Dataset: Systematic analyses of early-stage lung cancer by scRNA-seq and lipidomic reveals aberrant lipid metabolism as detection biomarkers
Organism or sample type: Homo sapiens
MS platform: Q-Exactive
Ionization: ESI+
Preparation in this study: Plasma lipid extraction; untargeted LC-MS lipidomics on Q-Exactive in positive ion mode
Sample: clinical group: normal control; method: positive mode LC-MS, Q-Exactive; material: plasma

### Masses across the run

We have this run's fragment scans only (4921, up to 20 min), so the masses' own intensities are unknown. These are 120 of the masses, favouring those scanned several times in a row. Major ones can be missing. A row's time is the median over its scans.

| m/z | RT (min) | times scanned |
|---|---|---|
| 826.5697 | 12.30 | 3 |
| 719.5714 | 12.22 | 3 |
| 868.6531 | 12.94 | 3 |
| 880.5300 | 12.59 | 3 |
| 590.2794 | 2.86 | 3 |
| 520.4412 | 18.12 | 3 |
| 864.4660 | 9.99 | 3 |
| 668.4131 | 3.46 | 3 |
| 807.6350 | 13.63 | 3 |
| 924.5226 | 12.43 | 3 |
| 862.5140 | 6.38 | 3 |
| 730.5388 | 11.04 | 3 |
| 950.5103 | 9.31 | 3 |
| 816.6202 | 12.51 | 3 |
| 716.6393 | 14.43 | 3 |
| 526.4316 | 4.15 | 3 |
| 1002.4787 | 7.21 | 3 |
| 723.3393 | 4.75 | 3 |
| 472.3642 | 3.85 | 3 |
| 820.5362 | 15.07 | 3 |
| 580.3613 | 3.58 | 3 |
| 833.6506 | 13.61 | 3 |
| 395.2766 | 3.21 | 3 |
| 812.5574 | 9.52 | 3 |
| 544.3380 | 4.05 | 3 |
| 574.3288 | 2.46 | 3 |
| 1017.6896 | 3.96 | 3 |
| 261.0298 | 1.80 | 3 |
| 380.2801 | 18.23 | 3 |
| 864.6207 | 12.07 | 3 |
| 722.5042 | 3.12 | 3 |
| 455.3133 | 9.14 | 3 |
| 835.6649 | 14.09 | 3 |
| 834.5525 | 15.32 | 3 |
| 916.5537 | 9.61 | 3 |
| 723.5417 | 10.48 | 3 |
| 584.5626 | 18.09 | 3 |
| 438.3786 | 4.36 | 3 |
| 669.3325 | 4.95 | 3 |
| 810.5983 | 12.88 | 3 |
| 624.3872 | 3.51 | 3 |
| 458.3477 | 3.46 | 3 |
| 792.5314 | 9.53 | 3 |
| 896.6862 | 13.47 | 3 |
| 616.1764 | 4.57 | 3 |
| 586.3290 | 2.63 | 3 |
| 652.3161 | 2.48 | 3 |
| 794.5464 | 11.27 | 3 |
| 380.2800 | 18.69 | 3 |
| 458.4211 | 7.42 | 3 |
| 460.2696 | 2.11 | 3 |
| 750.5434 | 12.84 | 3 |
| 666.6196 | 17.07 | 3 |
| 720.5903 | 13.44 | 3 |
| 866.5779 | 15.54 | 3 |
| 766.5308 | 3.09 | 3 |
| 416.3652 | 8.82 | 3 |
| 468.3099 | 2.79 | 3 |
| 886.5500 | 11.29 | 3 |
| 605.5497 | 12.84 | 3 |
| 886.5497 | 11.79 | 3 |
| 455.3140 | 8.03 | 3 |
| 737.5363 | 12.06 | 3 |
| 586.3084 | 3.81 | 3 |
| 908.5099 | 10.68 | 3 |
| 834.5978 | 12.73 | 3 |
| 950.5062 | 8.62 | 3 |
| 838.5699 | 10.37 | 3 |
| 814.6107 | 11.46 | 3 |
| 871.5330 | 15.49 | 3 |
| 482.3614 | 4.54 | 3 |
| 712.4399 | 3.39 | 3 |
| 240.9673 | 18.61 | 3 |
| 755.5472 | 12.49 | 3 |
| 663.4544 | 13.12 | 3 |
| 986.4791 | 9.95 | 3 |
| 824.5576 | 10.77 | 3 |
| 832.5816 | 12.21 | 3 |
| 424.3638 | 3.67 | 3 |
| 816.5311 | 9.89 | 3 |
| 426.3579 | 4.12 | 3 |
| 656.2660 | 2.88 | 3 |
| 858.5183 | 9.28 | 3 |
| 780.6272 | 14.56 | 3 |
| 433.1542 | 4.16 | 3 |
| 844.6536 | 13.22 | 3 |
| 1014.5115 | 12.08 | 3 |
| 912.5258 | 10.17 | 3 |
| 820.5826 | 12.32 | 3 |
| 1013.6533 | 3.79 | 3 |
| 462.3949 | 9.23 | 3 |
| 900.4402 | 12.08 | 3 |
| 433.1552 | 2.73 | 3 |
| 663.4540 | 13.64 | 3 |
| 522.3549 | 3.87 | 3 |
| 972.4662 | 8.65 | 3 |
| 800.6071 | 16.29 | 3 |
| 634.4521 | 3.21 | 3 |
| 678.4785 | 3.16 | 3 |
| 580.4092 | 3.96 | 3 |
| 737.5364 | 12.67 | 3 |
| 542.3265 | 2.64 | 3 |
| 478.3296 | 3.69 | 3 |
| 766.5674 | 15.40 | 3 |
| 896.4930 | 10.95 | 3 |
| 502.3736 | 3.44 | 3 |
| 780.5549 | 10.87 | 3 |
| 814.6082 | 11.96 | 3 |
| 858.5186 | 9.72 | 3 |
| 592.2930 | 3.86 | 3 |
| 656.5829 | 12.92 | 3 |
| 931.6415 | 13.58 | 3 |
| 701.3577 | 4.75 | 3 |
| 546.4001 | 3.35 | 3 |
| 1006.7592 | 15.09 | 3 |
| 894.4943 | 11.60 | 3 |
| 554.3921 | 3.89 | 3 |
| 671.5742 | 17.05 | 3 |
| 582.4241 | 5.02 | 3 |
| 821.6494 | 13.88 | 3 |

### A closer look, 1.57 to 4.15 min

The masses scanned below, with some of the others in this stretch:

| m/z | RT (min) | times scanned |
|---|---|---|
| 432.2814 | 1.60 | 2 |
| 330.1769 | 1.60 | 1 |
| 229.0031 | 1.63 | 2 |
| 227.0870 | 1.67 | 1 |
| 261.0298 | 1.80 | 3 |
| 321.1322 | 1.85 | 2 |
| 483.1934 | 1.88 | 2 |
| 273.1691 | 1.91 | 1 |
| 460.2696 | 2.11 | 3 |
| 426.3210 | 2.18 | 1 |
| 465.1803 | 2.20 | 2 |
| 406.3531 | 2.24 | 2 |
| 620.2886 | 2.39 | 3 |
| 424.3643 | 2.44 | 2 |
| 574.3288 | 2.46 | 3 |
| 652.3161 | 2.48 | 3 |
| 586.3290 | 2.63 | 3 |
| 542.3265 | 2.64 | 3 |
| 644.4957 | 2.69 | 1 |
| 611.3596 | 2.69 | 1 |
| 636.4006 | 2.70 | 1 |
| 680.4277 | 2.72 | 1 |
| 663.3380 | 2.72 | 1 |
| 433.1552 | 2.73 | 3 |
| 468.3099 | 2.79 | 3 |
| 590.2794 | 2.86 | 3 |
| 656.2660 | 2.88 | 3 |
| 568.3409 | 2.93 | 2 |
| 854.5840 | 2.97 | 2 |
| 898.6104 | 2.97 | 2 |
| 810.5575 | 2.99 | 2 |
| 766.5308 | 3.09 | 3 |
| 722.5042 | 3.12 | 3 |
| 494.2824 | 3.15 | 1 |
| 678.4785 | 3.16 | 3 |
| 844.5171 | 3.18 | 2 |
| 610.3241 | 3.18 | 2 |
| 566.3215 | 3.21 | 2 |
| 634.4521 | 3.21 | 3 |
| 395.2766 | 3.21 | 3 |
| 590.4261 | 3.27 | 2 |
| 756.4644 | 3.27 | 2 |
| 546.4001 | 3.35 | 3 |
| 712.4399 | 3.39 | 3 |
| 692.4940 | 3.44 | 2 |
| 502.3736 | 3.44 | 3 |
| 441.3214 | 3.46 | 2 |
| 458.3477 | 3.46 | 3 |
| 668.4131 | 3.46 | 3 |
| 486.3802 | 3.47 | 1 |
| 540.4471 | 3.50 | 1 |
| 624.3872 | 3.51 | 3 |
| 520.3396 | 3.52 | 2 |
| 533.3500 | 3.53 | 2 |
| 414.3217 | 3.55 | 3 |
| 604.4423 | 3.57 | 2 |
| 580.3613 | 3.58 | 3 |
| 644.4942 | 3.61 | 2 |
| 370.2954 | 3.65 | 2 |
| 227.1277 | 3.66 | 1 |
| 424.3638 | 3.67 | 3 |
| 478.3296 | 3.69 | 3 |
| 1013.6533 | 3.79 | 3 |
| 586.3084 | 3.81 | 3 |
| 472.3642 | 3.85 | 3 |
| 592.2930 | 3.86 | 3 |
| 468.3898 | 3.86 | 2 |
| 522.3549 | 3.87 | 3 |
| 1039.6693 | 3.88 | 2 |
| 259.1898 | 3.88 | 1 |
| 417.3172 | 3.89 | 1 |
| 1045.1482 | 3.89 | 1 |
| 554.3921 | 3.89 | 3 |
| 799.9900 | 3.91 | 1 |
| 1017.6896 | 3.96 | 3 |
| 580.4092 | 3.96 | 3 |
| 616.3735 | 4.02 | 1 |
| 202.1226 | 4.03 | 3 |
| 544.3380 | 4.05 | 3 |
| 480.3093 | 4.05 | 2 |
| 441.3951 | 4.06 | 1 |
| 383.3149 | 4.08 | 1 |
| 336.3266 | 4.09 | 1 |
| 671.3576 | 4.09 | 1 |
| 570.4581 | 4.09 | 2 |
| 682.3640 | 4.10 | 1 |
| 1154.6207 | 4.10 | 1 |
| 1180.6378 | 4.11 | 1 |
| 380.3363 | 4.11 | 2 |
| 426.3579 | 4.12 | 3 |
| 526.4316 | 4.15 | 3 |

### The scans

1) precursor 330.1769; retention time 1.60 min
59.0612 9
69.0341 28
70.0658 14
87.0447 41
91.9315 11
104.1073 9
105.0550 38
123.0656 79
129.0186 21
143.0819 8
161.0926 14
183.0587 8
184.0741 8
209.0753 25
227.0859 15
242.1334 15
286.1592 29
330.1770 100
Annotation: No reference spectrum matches. Formula: undetermined. Low-mass fragments fit 161.0926 C6H13N2O3+, 143.0819 C6H11N2O2+, 105.0550 C4H9O3+, 104.1073 C5H14NO+, 87.0447 C4H7O2+, 70.0658 C4H8N+, 59.0612 C2H7N2+.

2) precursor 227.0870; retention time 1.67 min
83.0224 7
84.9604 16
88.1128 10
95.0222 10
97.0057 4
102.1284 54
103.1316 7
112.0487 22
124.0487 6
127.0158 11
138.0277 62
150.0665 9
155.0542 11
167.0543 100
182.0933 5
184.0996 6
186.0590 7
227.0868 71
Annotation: Likely formula C5H12N6O3 ([M+Na]+, ion C5H12N6NaO3+). (p = 0.94).
Candidates for C5H12N6O3 [M+Na]+, with the chance of each: Dimethylene triurea, NC(=O)NCNC(=O)NCNC(N)=O: 0.41; none of these: 0.59
Fragment ions: 227.0868 C5H12N6NaO3+ (precursor); 167.0543 C4H8N4NaO2+ loss of CH4N2O; 138.0277 C3H5N3NaO2+ loss of C2H7N3O; 124.0487 C3H7N3NaO+ loss of C2H5N3O2; 95.0222 C2H4N2NaO+ loss of C3H8N4O2

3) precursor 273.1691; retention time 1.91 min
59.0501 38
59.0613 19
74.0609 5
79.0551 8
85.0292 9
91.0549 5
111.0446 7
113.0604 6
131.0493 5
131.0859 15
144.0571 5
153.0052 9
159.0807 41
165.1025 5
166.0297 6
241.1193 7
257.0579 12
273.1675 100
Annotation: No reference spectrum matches. Formula: undetermined. Low-mass fragments fit 131.0859 C10H11+, 91.0549 C7H7+, 85.0292 C4H5O2+, 79.0551 C6H7+, 74.0609 C3H8NO+, 59.0613 C2H7N2+, 59.0501 C3H7O+.

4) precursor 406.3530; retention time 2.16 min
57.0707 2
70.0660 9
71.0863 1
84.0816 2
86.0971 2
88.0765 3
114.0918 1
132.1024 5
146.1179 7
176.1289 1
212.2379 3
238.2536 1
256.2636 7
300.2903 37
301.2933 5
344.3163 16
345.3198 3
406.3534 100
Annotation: The ion is C22H48NO5+. (p = 0.98). Likely class: Organonitrogen compounds.
Fragment ions: 406.3534 C22H48NO5+ (precursor); 344.3163 C20H42NO3+ loss of C2H6O2; 300.2903 C18H38NO2+ loss of C4H10O3; 256.2636 C16H34NO+ loss of C6H14O4; 212.2379 C14H30N+ loss of C8H18O5; 146.1179 C7H16NO2+; 132.1024 C6H14NO2+; 88.0765 C4H10NO+; 86.0971 C5H12N+; 84.0816 C5H10N+; 70.0660 C4H8N+; 57.0707 C4H9+

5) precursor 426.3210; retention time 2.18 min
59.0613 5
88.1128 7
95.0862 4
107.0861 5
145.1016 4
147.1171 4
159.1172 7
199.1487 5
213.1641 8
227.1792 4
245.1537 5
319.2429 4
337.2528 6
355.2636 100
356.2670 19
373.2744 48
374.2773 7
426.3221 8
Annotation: The ion is C24H44NO5+. (p = 1.00). Likely class: Steroids and steroid derivatives.
Fragment ions: 426.3221 C24H44NO5+ (precursor); 373.2744 C24H37O3+ loss of 2 H2O + NH3; 355.2636 C24H35O2+; 337.2528 C24H33O+; 227.1792 C17H23+; 213.1641 C16H21+; 199.1487 C15H19+; 159.1172 C12H15+; 147.1171 C11H15+; 145.1016 C11H13+; 107.0861 C8H11+

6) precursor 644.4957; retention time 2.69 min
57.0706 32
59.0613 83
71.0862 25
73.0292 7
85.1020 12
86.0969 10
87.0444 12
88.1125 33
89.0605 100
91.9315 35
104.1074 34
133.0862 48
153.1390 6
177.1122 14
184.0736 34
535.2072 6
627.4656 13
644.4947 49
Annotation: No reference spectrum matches. Formula: undetermined. Low-mass fragments fit 153.1390 C9H17N2+, 104.1074 C5H14NO+, 89.0605 C4H9O2+, 88.1125 C5H14N+, 87.0444 C4H7O2+, 86.0969 C5H12N+, 85.1020 C6H13+, 73.0292 C3H5O2+, 71.0862 C5H11+, 59.0613 C2H7N2+, 57.0706 C4H9+.

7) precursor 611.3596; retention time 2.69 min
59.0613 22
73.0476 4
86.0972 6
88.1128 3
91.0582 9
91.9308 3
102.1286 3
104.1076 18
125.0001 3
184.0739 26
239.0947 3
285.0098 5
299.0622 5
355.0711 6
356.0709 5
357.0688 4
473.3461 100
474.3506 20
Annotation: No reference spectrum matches. Formula: undetermined. Low-mass fragments fit 104.1076 C5H14NO+, 86.0972 C5H12N+, 59.0613 C2H7N2+.

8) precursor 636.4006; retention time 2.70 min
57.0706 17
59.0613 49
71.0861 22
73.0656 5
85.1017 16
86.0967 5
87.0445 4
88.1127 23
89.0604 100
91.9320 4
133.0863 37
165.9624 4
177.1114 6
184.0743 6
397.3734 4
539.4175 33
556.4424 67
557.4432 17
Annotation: Ion formula probably C28H62NO12S+. (p = 0.82).
Fragment ions: 539.4175 C28H59O9+ loss of H3NO3S; 133.0863 C6H13O3+; 89.0604 C4H9O2+; 87.0445 C4H7O2+; 85.1017 C6H13+; 73.0656 C4H9O+; 71.0861 C5H11+; 57.0706 C4H9+

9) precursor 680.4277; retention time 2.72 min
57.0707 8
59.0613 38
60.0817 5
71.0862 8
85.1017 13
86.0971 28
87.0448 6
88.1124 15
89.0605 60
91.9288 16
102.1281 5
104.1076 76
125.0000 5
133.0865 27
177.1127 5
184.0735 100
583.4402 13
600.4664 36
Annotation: Ion formula probably C37H63NO8P+. (p = 0.58). Likely class: Glycerophospholipids.
Fragment ions: 600.4664 C37H62NO5+ loss of HPO3; 583.4402 C37H59O5+ loss of H4NO3P; 184.0735 C5H15NO4P+; 125.0000 C2H6O4P+; 104.1076 C5H14NO+; 102.1281 C6H16N+; 88.1124 C5H14N+; 87.0448 C4H7O2+; 86.0971 C5H12N+; 85.1017 C6H13+; 71.0862 C5H11+; 60.0817 C3H10N+; 57.0707 C4H9+

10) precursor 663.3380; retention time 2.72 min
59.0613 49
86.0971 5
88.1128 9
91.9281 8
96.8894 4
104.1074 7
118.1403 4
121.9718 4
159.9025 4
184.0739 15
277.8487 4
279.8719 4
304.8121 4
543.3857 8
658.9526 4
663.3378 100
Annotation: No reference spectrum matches. Formula: undetermined. Low-mass fragments fit 104.1074 C5H14NO+, 88.1128 C5H14N+, 86.0971 C5H12N+, 59.0613 C2H7N2+.

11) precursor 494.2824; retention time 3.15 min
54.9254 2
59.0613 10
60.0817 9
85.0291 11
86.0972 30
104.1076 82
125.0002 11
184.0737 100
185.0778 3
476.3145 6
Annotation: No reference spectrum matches. Formula: undetermined. Low-mass fragments fit 104.1076 C5H14NO+, 86.0972 C5H12N+, 85.0291 C4H5O2+, 60.0817 C3H10N+, 59.0613 C2H7N2+.

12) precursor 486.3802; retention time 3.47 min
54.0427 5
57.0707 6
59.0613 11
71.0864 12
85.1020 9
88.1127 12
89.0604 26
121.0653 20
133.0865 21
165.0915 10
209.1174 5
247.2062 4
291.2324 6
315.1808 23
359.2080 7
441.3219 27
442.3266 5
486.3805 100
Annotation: The ion is C27H52NO6+. (p = 0.91).
Fragment ions: 486.3805 C27H52NO6+ (precursor); 441.3219 C25H45O6+ loss of C2H7N; 315.1808 C16H27O6+ loss of C11H25N; 247.2062 C17H27O+; 209.1174 C12H17O3+; 165.0915 C10H13O2+; 121.0653 C8H9O+; 85.1020 C6H13+; 71.0864 C5H11+; 57.0707 C4H9+

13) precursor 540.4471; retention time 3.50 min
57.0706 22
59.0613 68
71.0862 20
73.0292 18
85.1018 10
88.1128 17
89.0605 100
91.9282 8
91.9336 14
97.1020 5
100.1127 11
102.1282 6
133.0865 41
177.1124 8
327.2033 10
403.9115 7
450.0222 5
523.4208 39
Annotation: Ion formula probably C28H62NO8+. (p = 0.54).
Candidates for C28H58O8 [M+NH4]+, with the chance of each: CCCCCCCCCCCCCCOCCOCCOCCOCCOCCOCCOCCO: 0.41; none of these: 0.59
Fragment ions: 523.4208 C28H59O8+ loss of NH3; 327.2033 C14H31O8+; 97.1020 C7H13+; 85.1018 C6H13+; 73.0292 C3H5O2+; 71.0862 C5H11+; 57.0706 C4H9+

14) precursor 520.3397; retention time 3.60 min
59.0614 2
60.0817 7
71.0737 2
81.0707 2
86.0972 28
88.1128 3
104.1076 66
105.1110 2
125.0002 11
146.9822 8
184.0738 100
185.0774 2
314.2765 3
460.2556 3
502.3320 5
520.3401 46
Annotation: Likely formula C26H50NO7P ([M+H]+, ion C26H51NO7P+). (p = 0.96). Likely class: Glycerophospholipids.
Fragment ions: 520.3401 C26H51NO7P+ (precursor); 502.3320 C26H49NO6P+ loss of H2O; 184.0738 C5H15NO4P+; 125.0002 C2H6O4P+; 104.1076 C5H14NO+; 86.0972 C5H12N+; 60.0817 C3H10N+

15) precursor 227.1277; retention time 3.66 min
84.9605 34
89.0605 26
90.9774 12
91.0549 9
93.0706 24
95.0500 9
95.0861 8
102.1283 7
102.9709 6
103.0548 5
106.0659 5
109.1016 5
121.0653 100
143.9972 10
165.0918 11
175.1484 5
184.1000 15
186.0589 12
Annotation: The ion is C12H19O4+. May be an in-source fragment. (p = 0.98).
Fragment ions: 165.0918 C10H13O2+ loss of C2H6O2; 121.0653 C8H9O+ loss of C4H10O3; 109.1016 C8H13+ loss of C4H6O4; 103.0548 C8H7+; 95.0861 C7H11+ loss of C5H8O4; 95.0500 C6H7O+ loss of C6H12O3; 93.0706 C7H9+ loss of C5H10O4; 91.0549 C7H7+ loss of C5H12O4; 89.0605 C4H9O2+ loss of C8H10O2

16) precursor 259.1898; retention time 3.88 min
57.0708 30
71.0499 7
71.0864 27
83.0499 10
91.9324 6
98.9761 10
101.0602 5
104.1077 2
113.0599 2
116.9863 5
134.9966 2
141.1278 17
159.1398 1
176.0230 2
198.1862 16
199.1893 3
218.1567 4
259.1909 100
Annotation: The ion is C14H27O4+. (p = 1.00).
Fragment ions: 259.1909 C14H27O4+ (precursor); 159.1398 C9H19O2+ loss of C5H8O2; 141.1278 C9H17O+ loss of C5H10O3; 113.0599 C6H9O2+ loss of C8H18O2; 101.0602 C5H9O2+ loss of C9H18O2; 83.0499 C5H7O+ loss of C9H20O3; 71.0864 C5H11+ loss of C9H16O4; 71.0499 C4H7O+ loss of C10H20O3; 57.0708 C4H9+

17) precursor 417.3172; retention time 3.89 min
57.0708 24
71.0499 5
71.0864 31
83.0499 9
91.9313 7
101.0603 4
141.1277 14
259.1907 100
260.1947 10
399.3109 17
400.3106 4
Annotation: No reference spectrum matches. Formula: undetermined. Low-mass fragments fit 71.0864 C5H11+, 57.0708 C4H9+.

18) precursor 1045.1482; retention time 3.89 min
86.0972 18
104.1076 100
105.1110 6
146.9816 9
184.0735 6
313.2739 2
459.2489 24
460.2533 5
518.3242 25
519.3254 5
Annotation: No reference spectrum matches. Formula: undetermined. Low-mass fragments fit 104.1076 C5H14NO+, 86.0972 C5H12N+.

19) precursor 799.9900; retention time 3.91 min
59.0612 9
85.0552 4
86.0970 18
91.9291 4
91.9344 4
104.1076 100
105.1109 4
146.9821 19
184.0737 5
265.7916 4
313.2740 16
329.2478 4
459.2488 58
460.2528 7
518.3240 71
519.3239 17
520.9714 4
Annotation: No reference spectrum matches. Formula: undetermined. Low-mass fragments fit 104.1076 C5H14NO+, 86.0970 C5H12N+, 59.0612 C2H7N2+.

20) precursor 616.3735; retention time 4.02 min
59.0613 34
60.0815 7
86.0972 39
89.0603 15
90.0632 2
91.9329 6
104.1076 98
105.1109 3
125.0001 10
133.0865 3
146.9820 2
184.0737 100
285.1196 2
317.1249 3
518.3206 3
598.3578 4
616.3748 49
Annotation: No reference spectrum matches. Formula: undetermined. Low-mass fragments fit 104.1076 C5H14NO+, 89.0603 C4H9O2+, 86.0972 C5H12N+, 60.0815 C3H10N+, 59.0613 C2H7N2+.

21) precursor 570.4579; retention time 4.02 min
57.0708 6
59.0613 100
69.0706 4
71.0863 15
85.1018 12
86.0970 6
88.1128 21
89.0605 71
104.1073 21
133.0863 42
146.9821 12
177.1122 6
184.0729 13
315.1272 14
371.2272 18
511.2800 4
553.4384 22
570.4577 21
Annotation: Ion formula probably C29H64NO9+. (p = 0.61).
Fragment ions: 570.4577 C29H64NO9+ (precursor); 371.2272 C16H35O9+ loss of C13H29N; 177.1122 C8H17O4+; 133.0863 C6H13O3+; 89.0605 C4H9O2+; 85.1018 C6H13+; 71.0863 C5H11+; 69.0706 C5H9+; 57.0708 C4H9+

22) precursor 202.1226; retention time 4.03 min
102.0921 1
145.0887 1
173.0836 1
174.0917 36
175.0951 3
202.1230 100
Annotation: [M+H]+ of C13H15NO; best candidate, uncertain: 6-ethoxy-2,4-dimethylquinoline, CCOc1ccc2nc(C)cc(C)c2c1. (p = 0.67). Likely class: Quinolines and derivatives.
Candidates for C13H15NO [M+H]+, with the chance of each: 6-ethoxy-2,4-dimethylquinoline, CCOc1ccc2nc(C)cc(C)c2c1: 0.67; none of these: 0.33
Fragment ions: 202.1230 C13H16NO+ (precursor); 174.0917 C11H12NO+ loss of C2H4

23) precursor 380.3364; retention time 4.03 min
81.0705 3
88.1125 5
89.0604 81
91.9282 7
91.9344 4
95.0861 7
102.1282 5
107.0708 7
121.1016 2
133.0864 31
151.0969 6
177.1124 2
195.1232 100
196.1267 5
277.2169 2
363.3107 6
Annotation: Tentatively 3,6,9,12-Tetraoxatetracosan-1-ol, CCCCCCCCCCCCOCCOCCOCCOCCO or a related isomer (C20H42O5, [M+NH4]+). (p = 0.68). Likely class: Organooxygen compounds.
Fragment ions: 363.3107 C20H43O5+ loss of NH3; 195.1232 C8H19O5+ loss of C12H27N; 151.0969 C6H15O4+; 107.0708 C4H11O3+; 95.0861 C7H11+

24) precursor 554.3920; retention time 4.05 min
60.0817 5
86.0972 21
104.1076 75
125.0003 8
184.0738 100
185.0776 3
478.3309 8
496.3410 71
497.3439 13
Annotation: Likely formula C26H53N2O7P ([M+NH4]+, ion C26H57N3O7P+). (p = 0.72).
Fragment ions: 496.3410 C24H51NO7P+ loss of C2H6N2; 478.3309 C24H49NO6P+ loss of C2H8N2O; 125.0003 C2H6O4P+; 104.1076 C5H14NO+; 86.0972 C5H12N+; 60.0817 C3H10N+

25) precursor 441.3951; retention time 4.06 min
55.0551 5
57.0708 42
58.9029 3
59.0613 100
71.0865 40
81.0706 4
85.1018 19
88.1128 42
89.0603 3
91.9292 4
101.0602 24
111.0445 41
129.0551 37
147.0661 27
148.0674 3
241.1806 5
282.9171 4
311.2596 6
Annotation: Likely formula C27H52O4 ([M+H]+, ion C27H53O4+). (p = 0.90). Likely class: Fatty Acyls.
Candidates for C27H52O4 [M+H]+, with the chance of each: CCCCCCCCCCCCCOC(=O)CCCCC(=O)OCCCCCCCC (in silico): 0.14; none of these: 0.86
Fragment ions: 311.2596 C19H35O3+ loss of C8H18O; 241.1806 C14H25O3+; 147.0661 C6H11O4+; 129.0551 C6H9O3+; 111.0445 C6H7O2+; 101.0602 C5H9O2+; 85.1018 C6H13+; 71.0865 C5H11+; 57.0708 C4H9+; 55.0551 C4H7+

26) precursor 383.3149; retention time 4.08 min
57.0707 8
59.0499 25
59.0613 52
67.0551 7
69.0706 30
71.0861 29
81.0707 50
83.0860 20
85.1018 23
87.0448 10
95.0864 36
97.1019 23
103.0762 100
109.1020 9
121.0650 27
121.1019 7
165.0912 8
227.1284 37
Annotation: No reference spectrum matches. Formula: undetermined. Low-mass fragments fit 121.1019 C9H13+, 109.1020 C8H13+, 97.1019 C7H13+, 95.0864 C7H11+, 87.0448 C4H7O2+, 85.1018 C6H13+, 83.0860 C6H11+, 81.0707 C6H9+, 71.0861 C5H11+, 69.0706 C5H9+, 67.0551 C5H7+, 59.0613 C2H7N2+, 59.0499 C3H7O+, 57.0707 C4H9+.

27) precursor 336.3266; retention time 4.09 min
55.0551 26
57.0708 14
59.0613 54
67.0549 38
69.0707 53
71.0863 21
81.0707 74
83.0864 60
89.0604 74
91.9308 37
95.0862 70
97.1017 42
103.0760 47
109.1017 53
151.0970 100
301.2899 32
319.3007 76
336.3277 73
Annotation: Ion formula probably C22H42NO+. (p = 0.52).
Fragment ions: 336.3277 C22H42NO+ (precursor); 319.3007 C22H39O+ loss of NH3; 301.2899 C22H37+ loss of H2O + NH3; 109.1017 C8H13+; 97.1017 C7H13+; 95.0862 C7H11+; 83.0864 C6H11+; 81.0707 C6H9+; 71.0863 C5H11+; 69.0707 C5H9+; 67.0549 C5H7+; 57.0708 C4H9+; 55.0551 C4H7+

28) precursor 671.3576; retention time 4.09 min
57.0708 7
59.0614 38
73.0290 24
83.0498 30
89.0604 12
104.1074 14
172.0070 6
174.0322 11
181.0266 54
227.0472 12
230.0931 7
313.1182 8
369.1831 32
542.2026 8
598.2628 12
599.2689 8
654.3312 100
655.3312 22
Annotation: Ion formula probably C33H57N2O8P2+. Another ion of the same compound would help confirm this. (p = 0.59).
Fragment ions: 655.3312 C32H53N2O8P2+ loss of CH4; 654.3312 C33H54NO8P2+ loss of NH3; 599.2689 C28H45N2O8P2+ loss of C5H12; 174.0322 C6H9NO3P+; 104.1074 C5H14NO+; 83.0498 C5H7O+; 73.0290 C3H5O2+; 59.0614 C2H7N2+; 57.0708 C4H9+

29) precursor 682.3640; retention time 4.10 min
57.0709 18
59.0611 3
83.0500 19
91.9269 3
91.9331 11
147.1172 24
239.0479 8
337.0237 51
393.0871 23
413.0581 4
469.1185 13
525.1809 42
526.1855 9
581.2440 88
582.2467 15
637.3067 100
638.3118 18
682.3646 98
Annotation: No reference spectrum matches. Formula: undetermined. Precursor loses C2H7N to 637.3067. Low-mass fragments fit 147.1172 C11H15+, 57.0709 C4H9+.

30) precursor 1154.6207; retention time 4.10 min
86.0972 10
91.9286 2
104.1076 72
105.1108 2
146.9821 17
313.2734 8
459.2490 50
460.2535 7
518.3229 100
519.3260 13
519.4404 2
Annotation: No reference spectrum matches. Formula: undetermined. Low-mass fragments fit 104.1076 C5H14NO+, 86.0972 C5H12N+.

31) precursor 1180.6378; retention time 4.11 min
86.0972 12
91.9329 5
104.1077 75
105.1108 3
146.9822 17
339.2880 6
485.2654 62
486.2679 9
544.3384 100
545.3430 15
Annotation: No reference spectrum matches. Formula: undetermined. Low-mass fragments fit 104.1077 C5H14NO+, 86.0972 C5H12N+.

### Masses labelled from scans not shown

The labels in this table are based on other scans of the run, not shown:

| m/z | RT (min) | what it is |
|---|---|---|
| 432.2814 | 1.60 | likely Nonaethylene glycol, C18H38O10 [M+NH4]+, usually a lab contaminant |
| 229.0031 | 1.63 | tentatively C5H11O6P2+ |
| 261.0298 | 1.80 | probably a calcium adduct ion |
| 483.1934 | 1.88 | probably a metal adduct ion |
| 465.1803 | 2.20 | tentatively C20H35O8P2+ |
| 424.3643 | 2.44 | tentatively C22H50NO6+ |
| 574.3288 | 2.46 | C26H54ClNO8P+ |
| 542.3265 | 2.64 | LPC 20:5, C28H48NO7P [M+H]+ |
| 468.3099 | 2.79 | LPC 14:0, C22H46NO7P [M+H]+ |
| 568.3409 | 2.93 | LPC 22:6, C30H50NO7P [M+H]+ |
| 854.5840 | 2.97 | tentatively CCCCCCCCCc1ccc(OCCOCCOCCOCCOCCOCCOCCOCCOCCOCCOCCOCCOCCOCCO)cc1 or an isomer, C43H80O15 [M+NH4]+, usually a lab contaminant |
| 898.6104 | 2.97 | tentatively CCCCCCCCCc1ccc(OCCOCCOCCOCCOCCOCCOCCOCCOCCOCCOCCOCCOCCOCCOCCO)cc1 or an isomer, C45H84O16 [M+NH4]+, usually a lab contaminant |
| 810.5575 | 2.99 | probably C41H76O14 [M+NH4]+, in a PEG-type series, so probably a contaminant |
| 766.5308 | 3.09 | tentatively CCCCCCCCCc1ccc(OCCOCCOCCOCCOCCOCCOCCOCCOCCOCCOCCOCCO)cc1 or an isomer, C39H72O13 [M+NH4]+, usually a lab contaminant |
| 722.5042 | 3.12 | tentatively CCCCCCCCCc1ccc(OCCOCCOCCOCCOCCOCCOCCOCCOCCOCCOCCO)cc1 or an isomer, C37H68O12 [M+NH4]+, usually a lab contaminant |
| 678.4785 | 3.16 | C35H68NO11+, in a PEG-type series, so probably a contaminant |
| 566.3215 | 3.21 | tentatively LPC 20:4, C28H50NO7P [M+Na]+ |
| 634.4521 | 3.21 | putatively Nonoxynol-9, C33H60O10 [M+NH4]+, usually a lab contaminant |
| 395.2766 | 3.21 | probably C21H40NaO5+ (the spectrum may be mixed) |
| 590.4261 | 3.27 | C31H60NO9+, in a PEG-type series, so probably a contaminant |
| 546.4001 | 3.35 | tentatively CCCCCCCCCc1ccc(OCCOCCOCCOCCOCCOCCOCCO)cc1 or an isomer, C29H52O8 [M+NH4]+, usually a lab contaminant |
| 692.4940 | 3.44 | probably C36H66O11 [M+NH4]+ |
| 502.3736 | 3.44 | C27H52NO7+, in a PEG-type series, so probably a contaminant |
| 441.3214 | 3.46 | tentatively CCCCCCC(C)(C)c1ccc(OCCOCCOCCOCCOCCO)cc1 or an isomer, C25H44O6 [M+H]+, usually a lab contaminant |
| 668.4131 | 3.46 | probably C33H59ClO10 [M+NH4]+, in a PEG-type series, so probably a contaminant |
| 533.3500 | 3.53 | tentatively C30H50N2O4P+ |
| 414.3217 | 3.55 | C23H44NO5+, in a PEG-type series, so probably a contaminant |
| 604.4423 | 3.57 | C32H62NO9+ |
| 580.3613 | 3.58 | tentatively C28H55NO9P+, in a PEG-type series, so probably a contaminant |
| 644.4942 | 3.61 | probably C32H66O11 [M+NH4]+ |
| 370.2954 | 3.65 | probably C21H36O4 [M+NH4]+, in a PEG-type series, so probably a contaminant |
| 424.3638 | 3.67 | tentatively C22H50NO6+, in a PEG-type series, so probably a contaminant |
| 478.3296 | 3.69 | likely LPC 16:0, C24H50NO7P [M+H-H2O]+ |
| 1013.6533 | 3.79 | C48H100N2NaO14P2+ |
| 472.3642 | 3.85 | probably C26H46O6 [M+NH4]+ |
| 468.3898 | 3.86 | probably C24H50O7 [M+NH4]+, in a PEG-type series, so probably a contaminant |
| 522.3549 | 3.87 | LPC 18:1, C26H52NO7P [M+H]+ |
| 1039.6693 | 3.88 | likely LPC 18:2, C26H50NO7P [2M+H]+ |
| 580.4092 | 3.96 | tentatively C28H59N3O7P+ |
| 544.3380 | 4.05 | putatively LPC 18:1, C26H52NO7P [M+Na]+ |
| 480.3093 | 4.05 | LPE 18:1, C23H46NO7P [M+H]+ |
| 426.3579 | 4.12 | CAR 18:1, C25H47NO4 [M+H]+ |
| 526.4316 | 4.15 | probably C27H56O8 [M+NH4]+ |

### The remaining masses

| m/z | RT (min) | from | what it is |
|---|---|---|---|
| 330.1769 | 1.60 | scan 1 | not assigned |
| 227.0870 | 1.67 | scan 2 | probably C5H12N6O3 [M+Na]+ |
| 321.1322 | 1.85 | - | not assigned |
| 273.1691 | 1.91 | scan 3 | not assigned |
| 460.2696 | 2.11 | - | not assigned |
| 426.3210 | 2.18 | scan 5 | C24H44NO5+ |
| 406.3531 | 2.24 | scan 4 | C22H48NO5+ |
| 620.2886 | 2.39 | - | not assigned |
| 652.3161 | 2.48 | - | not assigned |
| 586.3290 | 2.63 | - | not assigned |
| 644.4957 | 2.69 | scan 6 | not assigned |
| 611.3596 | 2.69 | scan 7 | not assigned |
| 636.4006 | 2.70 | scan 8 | tentatively C28H62NO12S+ |
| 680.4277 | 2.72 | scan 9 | tentatively C37H63NO8P+ |
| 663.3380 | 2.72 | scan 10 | not assigned |
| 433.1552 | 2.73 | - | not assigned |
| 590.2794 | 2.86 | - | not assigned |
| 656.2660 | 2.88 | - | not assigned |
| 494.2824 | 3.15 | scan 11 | not assigned |
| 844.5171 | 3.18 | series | likely an ethoxylated polymer, in a series with steps of C2H4O |
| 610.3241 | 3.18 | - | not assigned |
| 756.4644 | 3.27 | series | likely an ethoxylated polymer, in a series with steps of C2H4O |
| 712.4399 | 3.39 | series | likely an ethoxylated polymer, in a series with steps of C2H4O |
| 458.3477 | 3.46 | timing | probably [M+NH4]+ of the molecule that gives 441.3214 (tentatively CCCCCCC(C)(C)c1ccc(OCCOCCOCCOCCOCCO)cc1 or an isomer), usually a lab contaminant |
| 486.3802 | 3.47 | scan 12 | C27H52NO6+ |
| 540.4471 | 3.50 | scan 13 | tentatively C28H62NO8+ |
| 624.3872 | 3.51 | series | likely an ethoxylated polymer, in a series with steps of C2H4O |
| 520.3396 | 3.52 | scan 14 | probably C26H50NO7P [M+H]+ |
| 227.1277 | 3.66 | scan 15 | C12H19O4+ |
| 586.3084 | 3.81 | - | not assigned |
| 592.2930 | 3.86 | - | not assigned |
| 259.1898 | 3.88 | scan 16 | C14H27O4+ |
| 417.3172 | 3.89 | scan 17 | not assigned |
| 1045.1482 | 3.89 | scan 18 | not assigned |
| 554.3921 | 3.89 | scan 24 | probably C26H53N2O7P [M+NH4]+ |
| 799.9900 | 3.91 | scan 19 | not assigned |
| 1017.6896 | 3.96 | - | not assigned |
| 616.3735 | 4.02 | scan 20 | not assigned |
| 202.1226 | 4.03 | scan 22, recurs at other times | tentatively 6-ethoxy-2,4-dimethylquinoline, C13H15NO [M+H]+ (perhaps background, or a peak's tail) |
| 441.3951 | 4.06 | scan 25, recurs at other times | probably C27H52O4 [M+H]+ (perhaps background, or a peak's tail) |
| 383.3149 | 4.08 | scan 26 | not assigned |
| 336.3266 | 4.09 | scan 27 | tentatively C22H42NO+ |
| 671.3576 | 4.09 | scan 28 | tentatively C33H57N2O8P2+ |
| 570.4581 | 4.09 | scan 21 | tentatively C29H64NO9+ |
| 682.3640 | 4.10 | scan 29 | not assigned |
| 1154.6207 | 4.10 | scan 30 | not assigned |
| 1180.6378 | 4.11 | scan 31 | not assigned |
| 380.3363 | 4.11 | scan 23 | tentatively 3,6,9,12-Tetraoxatetracosan-1-ol or an isomer, C20H42O5 [M+NH4]+, usually a lab contaminant |

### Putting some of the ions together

- At 3.46 min, 2 masses probably come from one molecule, tentatively CCCCCCC(C)(C)c1ccc(OCCOCCOCCOCCOCCO)cc1 or an isomer (C25H44O6), usually a lab contaminant: 441.3214 [M+H]+ and 458.3477 [M+NH4]+.